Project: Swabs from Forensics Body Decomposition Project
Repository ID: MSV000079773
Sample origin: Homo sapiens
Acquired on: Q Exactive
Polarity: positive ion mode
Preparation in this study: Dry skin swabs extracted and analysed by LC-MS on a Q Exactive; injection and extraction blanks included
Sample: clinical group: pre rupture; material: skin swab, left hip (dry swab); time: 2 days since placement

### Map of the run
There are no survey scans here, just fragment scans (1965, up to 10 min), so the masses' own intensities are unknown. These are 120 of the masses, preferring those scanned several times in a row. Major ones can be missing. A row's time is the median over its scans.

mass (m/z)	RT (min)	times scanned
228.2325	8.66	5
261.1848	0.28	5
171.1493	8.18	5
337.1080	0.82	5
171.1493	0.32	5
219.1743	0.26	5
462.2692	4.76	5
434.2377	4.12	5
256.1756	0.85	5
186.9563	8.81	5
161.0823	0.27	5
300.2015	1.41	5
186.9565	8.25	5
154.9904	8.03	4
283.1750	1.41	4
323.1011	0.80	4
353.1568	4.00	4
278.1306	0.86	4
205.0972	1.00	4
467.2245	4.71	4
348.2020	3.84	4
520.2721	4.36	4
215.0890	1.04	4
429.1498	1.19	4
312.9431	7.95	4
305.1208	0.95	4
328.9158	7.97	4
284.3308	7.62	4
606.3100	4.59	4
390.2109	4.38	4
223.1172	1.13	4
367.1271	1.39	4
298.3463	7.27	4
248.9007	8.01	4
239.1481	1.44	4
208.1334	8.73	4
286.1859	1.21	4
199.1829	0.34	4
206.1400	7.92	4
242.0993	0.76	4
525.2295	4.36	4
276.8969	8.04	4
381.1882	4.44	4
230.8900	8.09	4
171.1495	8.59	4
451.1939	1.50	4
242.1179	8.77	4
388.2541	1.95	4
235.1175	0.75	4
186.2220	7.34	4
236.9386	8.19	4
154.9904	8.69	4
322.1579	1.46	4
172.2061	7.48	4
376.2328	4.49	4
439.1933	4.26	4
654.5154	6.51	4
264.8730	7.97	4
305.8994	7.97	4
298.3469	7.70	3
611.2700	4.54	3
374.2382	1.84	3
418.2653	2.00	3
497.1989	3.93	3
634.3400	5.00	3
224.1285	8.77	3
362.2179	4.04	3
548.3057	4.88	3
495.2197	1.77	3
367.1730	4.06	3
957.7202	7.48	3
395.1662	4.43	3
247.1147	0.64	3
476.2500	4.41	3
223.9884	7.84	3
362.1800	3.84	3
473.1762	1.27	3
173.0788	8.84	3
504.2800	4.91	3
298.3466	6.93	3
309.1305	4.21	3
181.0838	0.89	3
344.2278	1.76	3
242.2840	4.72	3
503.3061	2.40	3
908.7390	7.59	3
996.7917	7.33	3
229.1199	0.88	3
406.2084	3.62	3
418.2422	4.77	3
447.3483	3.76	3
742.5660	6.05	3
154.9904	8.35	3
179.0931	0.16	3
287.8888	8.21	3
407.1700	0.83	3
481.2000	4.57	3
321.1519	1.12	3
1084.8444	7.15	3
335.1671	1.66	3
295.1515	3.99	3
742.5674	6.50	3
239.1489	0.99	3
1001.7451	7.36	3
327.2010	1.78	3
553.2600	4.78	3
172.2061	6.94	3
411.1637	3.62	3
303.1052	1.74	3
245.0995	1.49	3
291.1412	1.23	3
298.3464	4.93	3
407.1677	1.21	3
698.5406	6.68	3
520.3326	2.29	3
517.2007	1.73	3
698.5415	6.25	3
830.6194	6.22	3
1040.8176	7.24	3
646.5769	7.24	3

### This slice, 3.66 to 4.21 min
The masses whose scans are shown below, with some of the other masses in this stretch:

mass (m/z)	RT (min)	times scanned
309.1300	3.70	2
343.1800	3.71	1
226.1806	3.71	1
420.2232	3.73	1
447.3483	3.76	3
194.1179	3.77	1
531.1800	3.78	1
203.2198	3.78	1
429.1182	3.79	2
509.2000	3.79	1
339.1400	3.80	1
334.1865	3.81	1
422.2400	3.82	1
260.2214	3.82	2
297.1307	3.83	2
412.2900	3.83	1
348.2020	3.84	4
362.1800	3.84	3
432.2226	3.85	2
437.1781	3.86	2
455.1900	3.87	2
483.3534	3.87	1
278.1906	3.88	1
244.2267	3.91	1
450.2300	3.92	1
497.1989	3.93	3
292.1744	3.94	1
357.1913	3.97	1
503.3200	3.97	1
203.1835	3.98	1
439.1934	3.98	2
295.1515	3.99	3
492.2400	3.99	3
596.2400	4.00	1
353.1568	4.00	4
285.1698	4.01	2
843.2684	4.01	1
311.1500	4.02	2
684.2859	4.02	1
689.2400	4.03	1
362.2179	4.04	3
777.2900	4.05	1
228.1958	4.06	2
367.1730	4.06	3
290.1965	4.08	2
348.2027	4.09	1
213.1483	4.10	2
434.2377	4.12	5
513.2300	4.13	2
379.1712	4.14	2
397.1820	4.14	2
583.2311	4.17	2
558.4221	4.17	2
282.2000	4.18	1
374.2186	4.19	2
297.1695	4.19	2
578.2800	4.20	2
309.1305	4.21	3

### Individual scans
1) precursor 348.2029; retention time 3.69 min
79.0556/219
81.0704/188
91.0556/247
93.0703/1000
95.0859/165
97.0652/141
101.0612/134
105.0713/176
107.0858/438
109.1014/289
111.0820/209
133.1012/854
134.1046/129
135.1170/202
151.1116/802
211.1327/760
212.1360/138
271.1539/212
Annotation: C16H30NO7+; most likely C16H26O7 as [M+NH4]+. No structure assigned.
Assigned peaks:
  81.0704 C6H9+
  93.0703 C7H9+
  95.0859 C7H11+
  97.0652 C6H9O+
  107.0858 C8H11+
  109.1014 C8H13+
  135.1170 C10H15+
  151.1116 C10H15O+ loss of C6H15NO6
  211.1327 C12H19O3+ loss of C4H11NO4
  271.1539 C14H23O5+ loss of C2H7NO2

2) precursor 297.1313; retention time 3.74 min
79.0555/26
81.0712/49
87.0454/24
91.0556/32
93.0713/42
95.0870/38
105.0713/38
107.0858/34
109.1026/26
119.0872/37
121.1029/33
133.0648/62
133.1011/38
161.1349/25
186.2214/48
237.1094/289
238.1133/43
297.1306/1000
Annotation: The ion is C13H22NaO6+. Another ion of the same compound would help confirm this.
Assigned peaks:
  107.0858 C8H11+ loss of C5H11NaO6
  133.0648 C9H9O+
  237.1094 C11H18NaO4+ loss of C2H4O2
  297.1306 precursor

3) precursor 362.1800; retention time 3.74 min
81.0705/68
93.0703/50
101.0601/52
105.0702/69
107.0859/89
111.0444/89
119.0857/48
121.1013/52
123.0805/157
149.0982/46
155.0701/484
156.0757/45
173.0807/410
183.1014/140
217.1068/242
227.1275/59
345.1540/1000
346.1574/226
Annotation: C16H28NO8+; most likely C16H24O8 as [M+NH4]+. No structure assigned.
Possible structures for C16H24O8 [M+NH4]+ (probability):
  1,4,11,14-tetraoxacycloicosane-5,10,15,20-tetrone, O=C1CCCCC(=O)OCCOC(=O)CCCCC(=O)OCCO1: 0.53
  1,6,11,16-tetraoxacycloicosane-2,5,12,15-tetrone, O=C1CCC(=O)OCCCCOC(=O)CCC(=O)OCCCCO1: 0.03
  other: 0.44
Assigned peaks:
  81.0705 C6H9+
  93.0703 C7H9+
  101.0601 C5H9O2+
  105.0702 C8H9+
  107.0859 C8H11+
  111.0444 C6H7O2+
  119.0857 C9H11+
  121.1013 C9H13+
  123.0805 C8H11O+
  155.0701 C8H11O3+
  173.0807 C8H13O4+ loss of C8H15NO4
  183.1014 C10H15O3+ loss of C6H13NO5
  217.1068 C10H17O5+ loss of C6H11NO3
  227.1275 C12H19O4+ loss of C4H9NO4
  345.1540 C16H25O8+ loss of NH3

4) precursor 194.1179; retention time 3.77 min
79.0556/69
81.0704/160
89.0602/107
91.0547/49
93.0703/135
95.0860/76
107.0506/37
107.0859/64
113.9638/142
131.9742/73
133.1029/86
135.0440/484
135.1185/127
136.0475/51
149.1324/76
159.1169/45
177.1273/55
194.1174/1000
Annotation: The ion is C11H16NO2+.
Assigned peaks:
  81.0704 C6H9+ loss of C5H7NO2
  91.0547 C7H7+ loss of C4H9NO2
  93.0703 C7H9+ loss of C4H7NO2
  95.0860 C7H11+ loss of C4H5NO2
  107.0859 C8H11+ loss of C3H5NO2
  135.0440 C8H7O2+ loss of C3H9N
  194.1174 precursor

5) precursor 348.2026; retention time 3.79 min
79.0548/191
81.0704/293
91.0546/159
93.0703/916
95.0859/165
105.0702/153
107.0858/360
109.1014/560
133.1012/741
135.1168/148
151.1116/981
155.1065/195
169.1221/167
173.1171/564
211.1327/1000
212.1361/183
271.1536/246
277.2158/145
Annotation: C16H30NO7+; most likely C16H26O7 as [M+NH4]+. No structure assigned.
Assigned peaks:
  79.0548 C6H7+
  81.0704 C6H9+
  91.0546 C7H7+
  93.0703 C7H9+
  95.0859 C7H11+
  105.0702 C8H9+
  107.0858 C8H11+
  109.1014 C8H13+
  135.1168 C10H15+
  151.1116 C10H15O+ loss of C6H15NO6
  155.1065 C9H15O2+ loss of C7H15NO5
  169.1221 C10H17O2+ loss of C6H13NO5
  173.1171 C9H17O3+ loss of C7H13NO4
  211.1327 C12H19O3+ loss of C4H11NO4
  271.1536 C14H23O5+ loss of C2H7NO2

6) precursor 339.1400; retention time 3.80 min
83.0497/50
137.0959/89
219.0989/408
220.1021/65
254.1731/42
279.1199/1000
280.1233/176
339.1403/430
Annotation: C15H24NaO7+; most likely C15H24O7 as [M+Na]+. No structure assigned.
Possible structures for C15H24O7 [M+Na]+ (probability):
  CC(=O)OCC(OC(C)=O)C1(C)CCC(C(C)OC(C)=O)O1: 0.09
  CC(=O)OC(C)C1OC(OC(C)=O)C(OC(C)=O)C(C)C1C: 0.08
  CC(=O)OCC1CC(C)C(OC(C)=O)C(OC(C)=O)C(C)O1: 0.07
  CCC1OC(COC(C)=O)C(OC(C)=O)C(C)C1OC(C)=O: 0.04
  other: 0.72
Assigned peaks:
  83.0497 C5H7O+
  137.0959 C9H13O+
  219.0989 C11H16NaO3+ loss of C4H8O4
  279.1199 C13H20NaO5+ loss of C2H4O2
  339.1403 precursor

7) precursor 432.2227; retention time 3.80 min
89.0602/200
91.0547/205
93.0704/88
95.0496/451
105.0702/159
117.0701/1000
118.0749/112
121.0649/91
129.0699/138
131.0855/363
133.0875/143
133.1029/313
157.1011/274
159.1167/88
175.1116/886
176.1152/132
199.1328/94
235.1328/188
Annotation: C20H34NO9+; most likely C20H30O9 as [M+NH4]+. No structure assigned.
Assigned peaks:
  89.0602 C4H9O2+
  91.0547 C7H7+
  93.0704 C7H9+
  95.0496 C6H7O+
  105.0702 C8H9+
  117.0701 C9H9+
  121.0649 C8H9O+
  129.0699 C10H9+
  131.0855 C10H11+
  157.1011 C12H13+
  159.1167 C12H15+
  175.1116 C12H15O+
  199.1328 C11H19O3+
  235.1328 C14H19O3+ loss of C6H15NO6

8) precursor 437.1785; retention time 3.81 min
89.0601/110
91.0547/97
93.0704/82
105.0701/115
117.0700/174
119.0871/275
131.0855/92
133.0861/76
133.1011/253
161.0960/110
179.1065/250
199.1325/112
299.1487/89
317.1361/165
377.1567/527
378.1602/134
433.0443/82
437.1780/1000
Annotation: Elutes with scan 7, and together they fit one molecule, C20H30O9, as [M+NH4]+ there and [M+Na]+ here. So this ion is probably C20H30NaO9+.
Assigned peaks:
  89.0601 C4H9O2+
  91.0547 C7H7+
  93.0704 C7H9+
  105.0701 C8H9+
  117.0700 C9H9+
  131.0855 C10H11+
  161.0960 C11H13O+
  179.1065 C11H15O2+
  199.1325 C11H19O3+
  299.1487 C15H23O6+ loss of C5H7NaO3
  317.1361 C16H22NaO5+ loss of C4H8O4
  377.1567 C18H26NaO7+ loss of C2H4O2
  437.1780 precursor

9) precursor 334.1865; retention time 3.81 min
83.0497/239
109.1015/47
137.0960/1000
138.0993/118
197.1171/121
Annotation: C15H28NO7+; most likely C15H24O7 as [M+NH4]+. No structure assigned.
Possible structures for C15H24O7 [M+NH4]+ (probability):
  (3,4-diacetyloxy-6-propan-2-yloxan-2-yl)methyl acetate, CC(=O)OCC1OC(C(C)C)CC(OC(C)=O)C1OC(C)=O: 0.12
  CC(=O)OC1OC(C(C)C)C(C)C(OC(C)=O)C1OC(C)=O: 0.10
  CC(=O)OC1C(C)OC(C(C)C)C(OC(C)=O)C1OC(C)=O: 0.07
  [(3R,4S,5S,6S)-4,5-diacetyloxy-6-butyloxan-3-yl] acetate, CCCCC1OCC(OC(C)=O)C(OC(C)=O)C1OC(C)=O: 0.05
  other: 0.66
Assigned peaks:
  83.0497 C5H7O+
  109.1015 C8H13+
  137.0960 C9H13O+ loss of C6H15NO6
  197.1171 C11H17O3+ loss of C4H11NO4

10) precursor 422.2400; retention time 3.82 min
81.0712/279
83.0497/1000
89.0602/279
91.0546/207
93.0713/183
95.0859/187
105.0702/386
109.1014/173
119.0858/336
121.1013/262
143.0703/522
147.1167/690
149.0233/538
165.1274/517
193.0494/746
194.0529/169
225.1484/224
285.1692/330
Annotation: C19H36NO9+; most likely C19H32O9 as [M+NH4]+. No structure assigned. Likely class: Carboxylic acids and derivatives.
Assigned peaks:
  83.0497 C5H7O+
  89.0602 C4H9O2+
  91.0546 C7H7+
  95.0859 C7H11+
  105.0702 C8H9+
  109.1014 C8H13+
  119.0858 C9H11+
  121.1013 C9H13+
  143.0703 C7H11O3+
  147.1167 C11H15+
  149.0233 C8H5O3+
  165.1274 C11H17O+
  193.0494 C10H9O4+
  225.1484 C13H21O3+ loss of C6H15NO6
  285.1692 C15H25O5+ loss of C4H11NO4

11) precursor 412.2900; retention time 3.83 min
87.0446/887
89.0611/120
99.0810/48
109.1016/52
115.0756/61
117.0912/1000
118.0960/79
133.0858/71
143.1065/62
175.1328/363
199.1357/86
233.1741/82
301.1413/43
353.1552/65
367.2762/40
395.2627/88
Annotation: C19H42NO8+; most likely C19H38O8 as [M+NH4]+. No structure assigned.
Possible structures for C19H38O8 [M+NH4]+ (probability):
  CC(O)COC(C)COC(C)COC(C)COC(C)COC(C)COC=O (in silico): 0.14
  CC(COC(C)COC(C)COC(C)COC(C)COC(C)CO)OC=O (in silico): 0.06
  other: 0.80
Assigned peaks:
  87.0446 C4H7O2+
  99.0810 C6H11O+
  109.1016 C8H13+
  115.0756 C6H11O2+
  117.0912 C6H13O2+
  143.1065 C8H15O2+
  175.1328 C9H19O3+
  233.1741 C12H25O4+ loss of C7H17NO4
  395.2627 C19H39O8+ loss of NH3

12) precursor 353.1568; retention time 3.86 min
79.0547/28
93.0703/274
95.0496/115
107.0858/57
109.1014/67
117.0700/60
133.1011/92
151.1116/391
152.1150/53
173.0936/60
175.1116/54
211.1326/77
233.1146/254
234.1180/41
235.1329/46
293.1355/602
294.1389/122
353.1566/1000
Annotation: C16H26NaO7+; most likely C16H26O7 as [M+Na]+. No structure assigned.
Assigned peaks:
  79.0547 C6H7+
  93.0703 C7H9+
  95.0496 C6H7O+
  107.0858 C8H11+
  109.1014 C8H13+
  117.0700 C9H9+
  151.1116 C10H15O+
  173.0936 C10H14NaO+ loss of C6H12O6
  175.1116 C12H15O+
  211.1326 C12H19O3+ loss of C4H7NaO4
  233.1146 C12H18NaO3+ loss of C4H8O4
  235.1329 C14H19O3+
  293.1355 C14H22NaO5+ loss of C2H4O2
  353.1566 precursor

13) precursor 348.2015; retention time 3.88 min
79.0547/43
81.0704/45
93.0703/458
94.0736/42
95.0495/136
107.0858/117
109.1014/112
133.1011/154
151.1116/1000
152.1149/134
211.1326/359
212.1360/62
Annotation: C16H30NO7+; most likely C16H26O7 as [M+NH4]+. No structure assigned.
Assigned peaks:
  79.0547 C6H7+
  81.0704 C6H9+
  93.0703 C7H9+
  95.0495 C6H7O+
  107.0858 C8H11+
  109.1014 C8H13+
  151.1116 C10H15O+ loss of C6H15NO6
  211.1326 C12H19O3+ loss of C4H11NO4

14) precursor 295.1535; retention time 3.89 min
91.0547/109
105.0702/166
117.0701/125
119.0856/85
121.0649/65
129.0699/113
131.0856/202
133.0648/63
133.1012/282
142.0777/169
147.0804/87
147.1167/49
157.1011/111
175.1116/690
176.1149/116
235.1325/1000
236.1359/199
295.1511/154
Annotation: C16H23O5+; most likely C16H22O5 as [M+H]+. No structure assigned.
Assigned peaks:
  91.0547 C7H7+
  105.0702 C8H9+ loss of C8H14O5
  117.0701 C9H9+ loss of C7H14O5
  119.0856 C9H11+ loss of C7H12O5
  121.0649 C8H9O+ loss of C8H14O4
  129.0699 C10H9+ loss of C6H14O5
  131.0856 C10H11+ loss of C6H12O5
  133.0648 C9H9O+ loss of C7H14O4
  142.0777 C11H10+•
  147.0804 C10H11O+ loss of C6H12O4
  147.1167 C11H15+ loss of C5H8O5
  157.1011 C12H13+ loss of C4H10O5
  175.1116 C12H15O+ loss of C4H8O4
  235.1325 C14H19O3+ loss of C2H4O2
  295.1511 precursor

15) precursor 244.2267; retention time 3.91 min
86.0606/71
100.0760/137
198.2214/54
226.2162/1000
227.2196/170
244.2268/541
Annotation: C14H30NO2+; most likely C14H29NO2 as [M+H]+. No structure assigned.
Assigned peaks:
  86.0606 C4H8NO+ loss of C10H22O
  100.0760 C5H10NO+ loss of C9H20O
  198.2214 C13H28N+ loss of CH2O2
  226.2162 C14H28NO+ loss of H2O
  244.2268 precursor

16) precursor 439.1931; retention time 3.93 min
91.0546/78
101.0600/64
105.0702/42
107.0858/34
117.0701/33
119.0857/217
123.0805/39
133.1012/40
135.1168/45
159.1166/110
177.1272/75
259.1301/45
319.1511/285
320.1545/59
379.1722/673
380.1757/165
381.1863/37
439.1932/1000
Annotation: C20H32NaO9+; most likely C20H32O9 as [M+Na]+. No structure assigned. Likely class: Carboxylic acids and derivatives.
Assigned peaks:
  91.0546 C7H7+
  101.0600 C5H9O2+
  105.0702 C8H9+
  107.0858 C8H11+
  117.0701 C9H9+
  119.0857 C9H11+
  123.0805 C8H11O+
  135.1168 C10H15+
  159.1166 C12H15+
  177.1272 C12H17O+
  259.1301 C14H20NaO3+ loss of C6H12O6
  319.1511 C16H24NaO5+ loss of C4H8O4
  379.1722 C18H28NaO7+ loss of C2H4O2
  439.1932 precursor

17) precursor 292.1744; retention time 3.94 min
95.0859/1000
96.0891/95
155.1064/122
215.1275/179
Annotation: C13H26NO6+; most likely C13H22O6 as [M+NH4]+. No structure assigned. Likely class: Carboxylic acids and derivatives.
Assigned peaks:
  95.0859 C7H11+ loss of C6H15NO6
  155.1064 C9H15O2+ loss of C4H11NO4
  215.1275 C11H19O4+ loss of C2H7NO2

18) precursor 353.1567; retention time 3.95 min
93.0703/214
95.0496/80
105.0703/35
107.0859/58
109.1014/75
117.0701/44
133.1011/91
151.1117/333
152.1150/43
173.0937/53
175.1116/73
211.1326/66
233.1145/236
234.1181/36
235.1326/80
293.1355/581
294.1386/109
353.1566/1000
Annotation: C16H26NaO7+; most likely C16H26O7 as [M+Na]+. No structure assigned.
Assigned peaks:
  93.0703 C7H9+
  95.0496 C6H7O+
  105.0703 C8H9+
  107.0859 C8H11+
  109.1014 C8H13+
  117.0701 C9H9+
  151.1117 C10H15O+
  173.0937 C10H14NaO+ loss of C6H12O6
  175.1116 C12H15O+
  211.1326 C12H19O3+ loss of C4H7NaO4
  233.1145 C12H18NaO3+ loss of C4H8O4
  235.1326 C14H19O3+
  293.1355 C14H22NaO5+ loss of C2H4O2
  353.1566 precursor

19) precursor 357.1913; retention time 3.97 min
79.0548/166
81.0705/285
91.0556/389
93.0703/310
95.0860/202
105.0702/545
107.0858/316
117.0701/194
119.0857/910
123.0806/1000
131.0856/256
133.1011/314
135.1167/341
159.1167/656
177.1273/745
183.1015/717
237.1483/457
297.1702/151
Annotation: C18H29O7+; most likely C18H28O7 as [M+H]+. No structure assigned.
Assigned peaks:
  79.0548 C6H7+
  81.0705 C6H9+
  93.0703 C7H9+
  95.0860 C7H11+
  105.0702 C8H9+
  107.0858 C8H11+
  117.0701 C9H9+
  119.0857 C9H11+
  123.0806 C8H11O+
  131.0856 C10H11+
  135.1167 C10H15+
  159.1167 C12H15+ loss of C6H14O7
  177.1273 C12H17O+ loss of C6H12O6
  183.1015 C10H15O3+ loss of C8H14O4
  237.1483 C14H21O3+ loss of C4H8O4
  297.1702 C16H25O5+ loss of C2H4O2

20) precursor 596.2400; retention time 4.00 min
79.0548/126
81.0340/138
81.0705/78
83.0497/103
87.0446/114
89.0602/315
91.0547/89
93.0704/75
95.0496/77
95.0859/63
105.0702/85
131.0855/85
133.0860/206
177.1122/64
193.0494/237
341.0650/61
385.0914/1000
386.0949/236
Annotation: By mass alone: 131.0855 C10H11+, 105.0702 C8H9+, 95.0859 C7H11+, 95.0496 C6H7O+, 93.0704 C7H9+, 91.0547 C7H7+, 89.0602 C4H9O2+, 87.0446 C4H7O2+, 83.0497 C5H7O+, 81.0705 C6H9+, 81.0340 C5H5O+, 79.0548 C6H7+. Often a marker: 89.0602 (polyethylene glycol unit); isomers are possible.

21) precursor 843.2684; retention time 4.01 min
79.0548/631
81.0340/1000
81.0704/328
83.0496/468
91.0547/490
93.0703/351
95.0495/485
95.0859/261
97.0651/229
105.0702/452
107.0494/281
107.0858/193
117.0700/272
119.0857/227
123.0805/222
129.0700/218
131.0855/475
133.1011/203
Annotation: By mass alone: 131.0855 C10H11+, 129.0700 C10H9+, 119.0857 C9H11+, 117.0700 C9H9+, 107.0858 C8H11+, 107.0494 C7H7O+, 105.0702 C8H9+, 97.0651 C6H9O+, 95.0859 C7H11+, 95.0495 C6H7O+, 93.0703 C7H9+, 91.0547 C7H7+, 83.0496 C5H7O+, 81.0704 C6H9+, 81.0340 C5H5O+, 79.0548 C6H7+. Often a marker: 91.0547 (benzyl or tropylium); isomers are possible.

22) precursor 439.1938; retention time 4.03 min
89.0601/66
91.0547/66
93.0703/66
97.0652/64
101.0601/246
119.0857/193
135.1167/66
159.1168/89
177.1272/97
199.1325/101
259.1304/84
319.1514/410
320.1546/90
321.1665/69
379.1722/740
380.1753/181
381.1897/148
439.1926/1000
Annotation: C20H32NaO9+; most likely C20H32O9 as [M+Na]+. No structure assigned. Likely class: Carboxylic acids and derivatives.
Assigned peaks:
  89.0601 C4H9O2+
  91.0547 C7H7+
  93.0703 C7H9+
  97.0652 C6H9O+
  101.0601 C5H9O2+
  119.0857 C9H11+
  135.1167 C10H15+
  159.1168 C12H15+
  177.1272 C12H17O+
  199.1325 C11H19O3+
  259.1304 C14H20NaO3+ loss of C6H12O6
  319.1514 C16H24NaO5+ loss of C4H8O4
  321.1665 C16H26NaO5+ loss of C4H6O4
  379.1722 C18H28NaO7+ loss of C2H4O2
  439.1926 precursor

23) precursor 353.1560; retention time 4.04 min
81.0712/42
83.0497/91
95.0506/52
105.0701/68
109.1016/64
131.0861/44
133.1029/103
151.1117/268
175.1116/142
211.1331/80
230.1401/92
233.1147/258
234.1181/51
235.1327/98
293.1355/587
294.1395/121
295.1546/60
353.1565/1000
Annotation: C16H26NaO7+; most likely C16H26O7 as [M+Na]+. No structure assigned.
Assigned peaks:
  83.0497 C5H7O+
  105.0701 C8H9+
  109.1016 C8H13+
  131.0861 C10H11+
  151.1117 C10H15O+
  175.1116 C12H15O+
  211.1331 C12H19O3+ loss of C4H7NaO4
  233.1147 C12H18NaO3+ loss of C4H8O4
  235.1327 C14H19O3+
  293.1355 C14H22NaO5+ loss of C2H4O2
  295.1546 C16H23O5+
  353.1565 precursor

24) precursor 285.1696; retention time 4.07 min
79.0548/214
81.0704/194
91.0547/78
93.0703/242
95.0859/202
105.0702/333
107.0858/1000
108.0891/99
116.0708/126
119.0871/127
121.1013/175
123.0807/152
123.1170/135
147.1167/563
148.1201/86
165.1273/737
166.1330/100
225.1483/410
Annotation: C15H25O5+; most likely C15H24O5 as [M+H]+. No structure assigned.
Assigned peaks:
  79.0548 C6H7+
  81.0704 C6H9+
  91.0547 C7H7+ loss of C8H18O5
  93.0703 C7H9+ loss of C8H16O5
  95.0859 C7H11+ loss of C8H14O5
  105.0702 C8H9+ loss of C7H16O5
  107.0858 C8H11+ loss of C7H14O5
  121.1013 C9H13+ loss of C6H12O5
  123.0807 C8H11O+ loss of C7H14O4
  123.1170 C9H15+ loss of C6H10O5
  147.1167 C11H15+ loss of C4H10O5
  165.1273 C11H17O+ loss of C4H8O4
  225.1483 C13H21O3+ loss of C2H4O2

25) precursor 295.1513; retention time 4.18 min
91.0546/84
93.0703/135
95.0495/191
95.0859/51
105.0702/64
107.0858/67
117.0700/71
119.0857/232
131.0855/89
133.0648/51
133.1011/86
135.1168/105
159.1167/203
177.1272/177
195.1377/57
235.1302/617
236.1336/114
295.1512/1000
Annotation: C14H24NaO5+; most likely C14H24O5 as [M+Na]+. No structure assigned.
Assigned peaks:
  91.0546 C7H7+
  93.0703 C7H9+
  95.0495 C6H7O+
  95.0859 C7H11+
  105.0702 C8H9+
  107.0858 C8H11+ loss of C6H13NaO5
  117.0700 C9H9+
  119.0857 C9H11+
  131.0855 C10H11+
  133.0648 C9H9O+
  135.1168 C10H15+ loss of C4H9NaO5
  159.1167 C12H15+
  177.1272 C12H17O+
  195.1377 C12H19O2+ loss of C2H5NaO3
  235.1302 C12H20NaO3+ loss of C2H4O2
  295.1512 precursor

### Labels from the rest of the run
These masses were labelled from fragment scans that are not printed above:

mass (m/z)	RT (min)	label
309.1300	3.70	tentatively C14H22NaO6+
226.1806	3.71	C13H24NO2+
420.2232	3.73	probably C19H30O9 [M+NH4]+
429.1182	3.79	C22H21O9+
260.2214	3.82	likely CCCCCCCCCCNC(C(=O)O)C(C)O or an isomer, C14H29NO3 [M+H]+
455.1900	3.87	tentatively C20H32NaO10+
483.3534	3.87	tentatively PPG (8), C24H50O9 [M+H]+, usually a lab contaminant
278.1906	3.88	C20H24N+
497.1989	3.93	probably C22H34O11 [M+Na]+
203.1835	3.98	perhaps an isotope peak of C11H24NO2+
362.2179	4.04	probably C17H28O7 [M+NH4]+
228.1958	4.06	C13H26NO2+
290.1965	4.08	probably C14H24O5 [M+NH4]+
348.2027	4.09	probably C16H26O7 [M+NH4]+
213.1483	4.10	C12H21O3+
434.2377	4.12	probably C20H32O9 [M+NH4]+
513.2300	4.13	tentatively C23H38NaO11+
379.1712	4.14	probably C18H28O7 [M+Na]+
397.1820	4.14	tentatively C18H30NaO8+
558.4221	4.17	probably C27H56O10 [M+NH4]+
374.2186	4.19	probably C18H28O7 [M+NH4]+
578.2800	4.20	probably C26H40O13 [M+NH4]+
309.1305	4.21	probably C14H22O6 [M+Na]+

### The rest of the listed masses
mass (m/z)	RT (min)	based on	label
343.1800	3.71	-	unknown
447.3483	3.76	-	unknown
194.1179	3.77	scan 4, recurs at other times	C11H16NO2+ (perhaps background, or a peak's tail)
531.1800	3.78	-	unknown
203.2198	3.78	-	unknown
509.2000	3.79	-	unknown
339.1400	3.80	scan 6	probably C15H24O7 [M+Na]+
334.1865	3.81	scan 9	probably C15H24O7 [M+NH4]+
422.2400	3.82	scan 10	probably C19H32O9 [M+NH4]+
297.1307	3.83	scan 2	probably C13H22NaO6+
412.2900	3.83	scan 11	probably C19H38O8 [M+NH4]+
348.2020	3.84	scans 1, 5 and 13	probably C16H26O7 [M+NH4]+
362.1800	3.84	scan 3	probably C16H24O8 [M+NH4]+
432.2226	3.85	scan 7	probably C20H30O9 [M+NH4]+
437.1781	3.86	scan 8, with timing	probably [M+Na]+ of the molecule that gives 432.2226 (C20H30O9)
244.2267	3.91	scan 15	probably C14H29NO2 [M+H]+
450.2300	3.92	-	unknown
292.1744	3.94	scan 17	probably C13H22O6 [M+NH4]+
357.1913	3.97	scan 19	probably C18H28O7 [M+H]+
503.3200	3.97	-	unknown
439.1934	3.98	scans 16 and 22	probably C20H32O9 [M+Na]+
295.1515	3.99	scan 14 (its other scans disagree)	probably C16H22O5 [M+H]+
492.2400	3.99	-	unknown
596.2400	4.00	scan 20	unknown
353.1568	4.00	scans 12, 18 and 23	probably C16H26O7 [M+Na]+
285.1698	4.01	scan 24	probably C15H24O5 [M+H]+
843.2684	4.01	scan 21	unknown
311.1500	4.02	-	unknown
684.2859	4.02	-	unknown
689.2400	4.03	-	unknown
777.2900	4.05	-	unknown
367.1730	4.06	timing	probably [M+Na]+ of the molecule that gives 362.2179 (C17H28O7)
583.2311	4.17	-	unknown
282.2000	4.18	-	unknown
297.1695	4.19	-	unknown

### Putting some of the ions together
- At 3.85 min, 2 masses probably come from one molecule, C20H30O9: 432.2226 [M+NH4]+ and 437.1781 [M+Na]+.
- At 4.04 min, 2 masses probably come from one molecule, C17H28O7: 362.2179 [M+NH4]+ and 367.1730 [M+Na]+.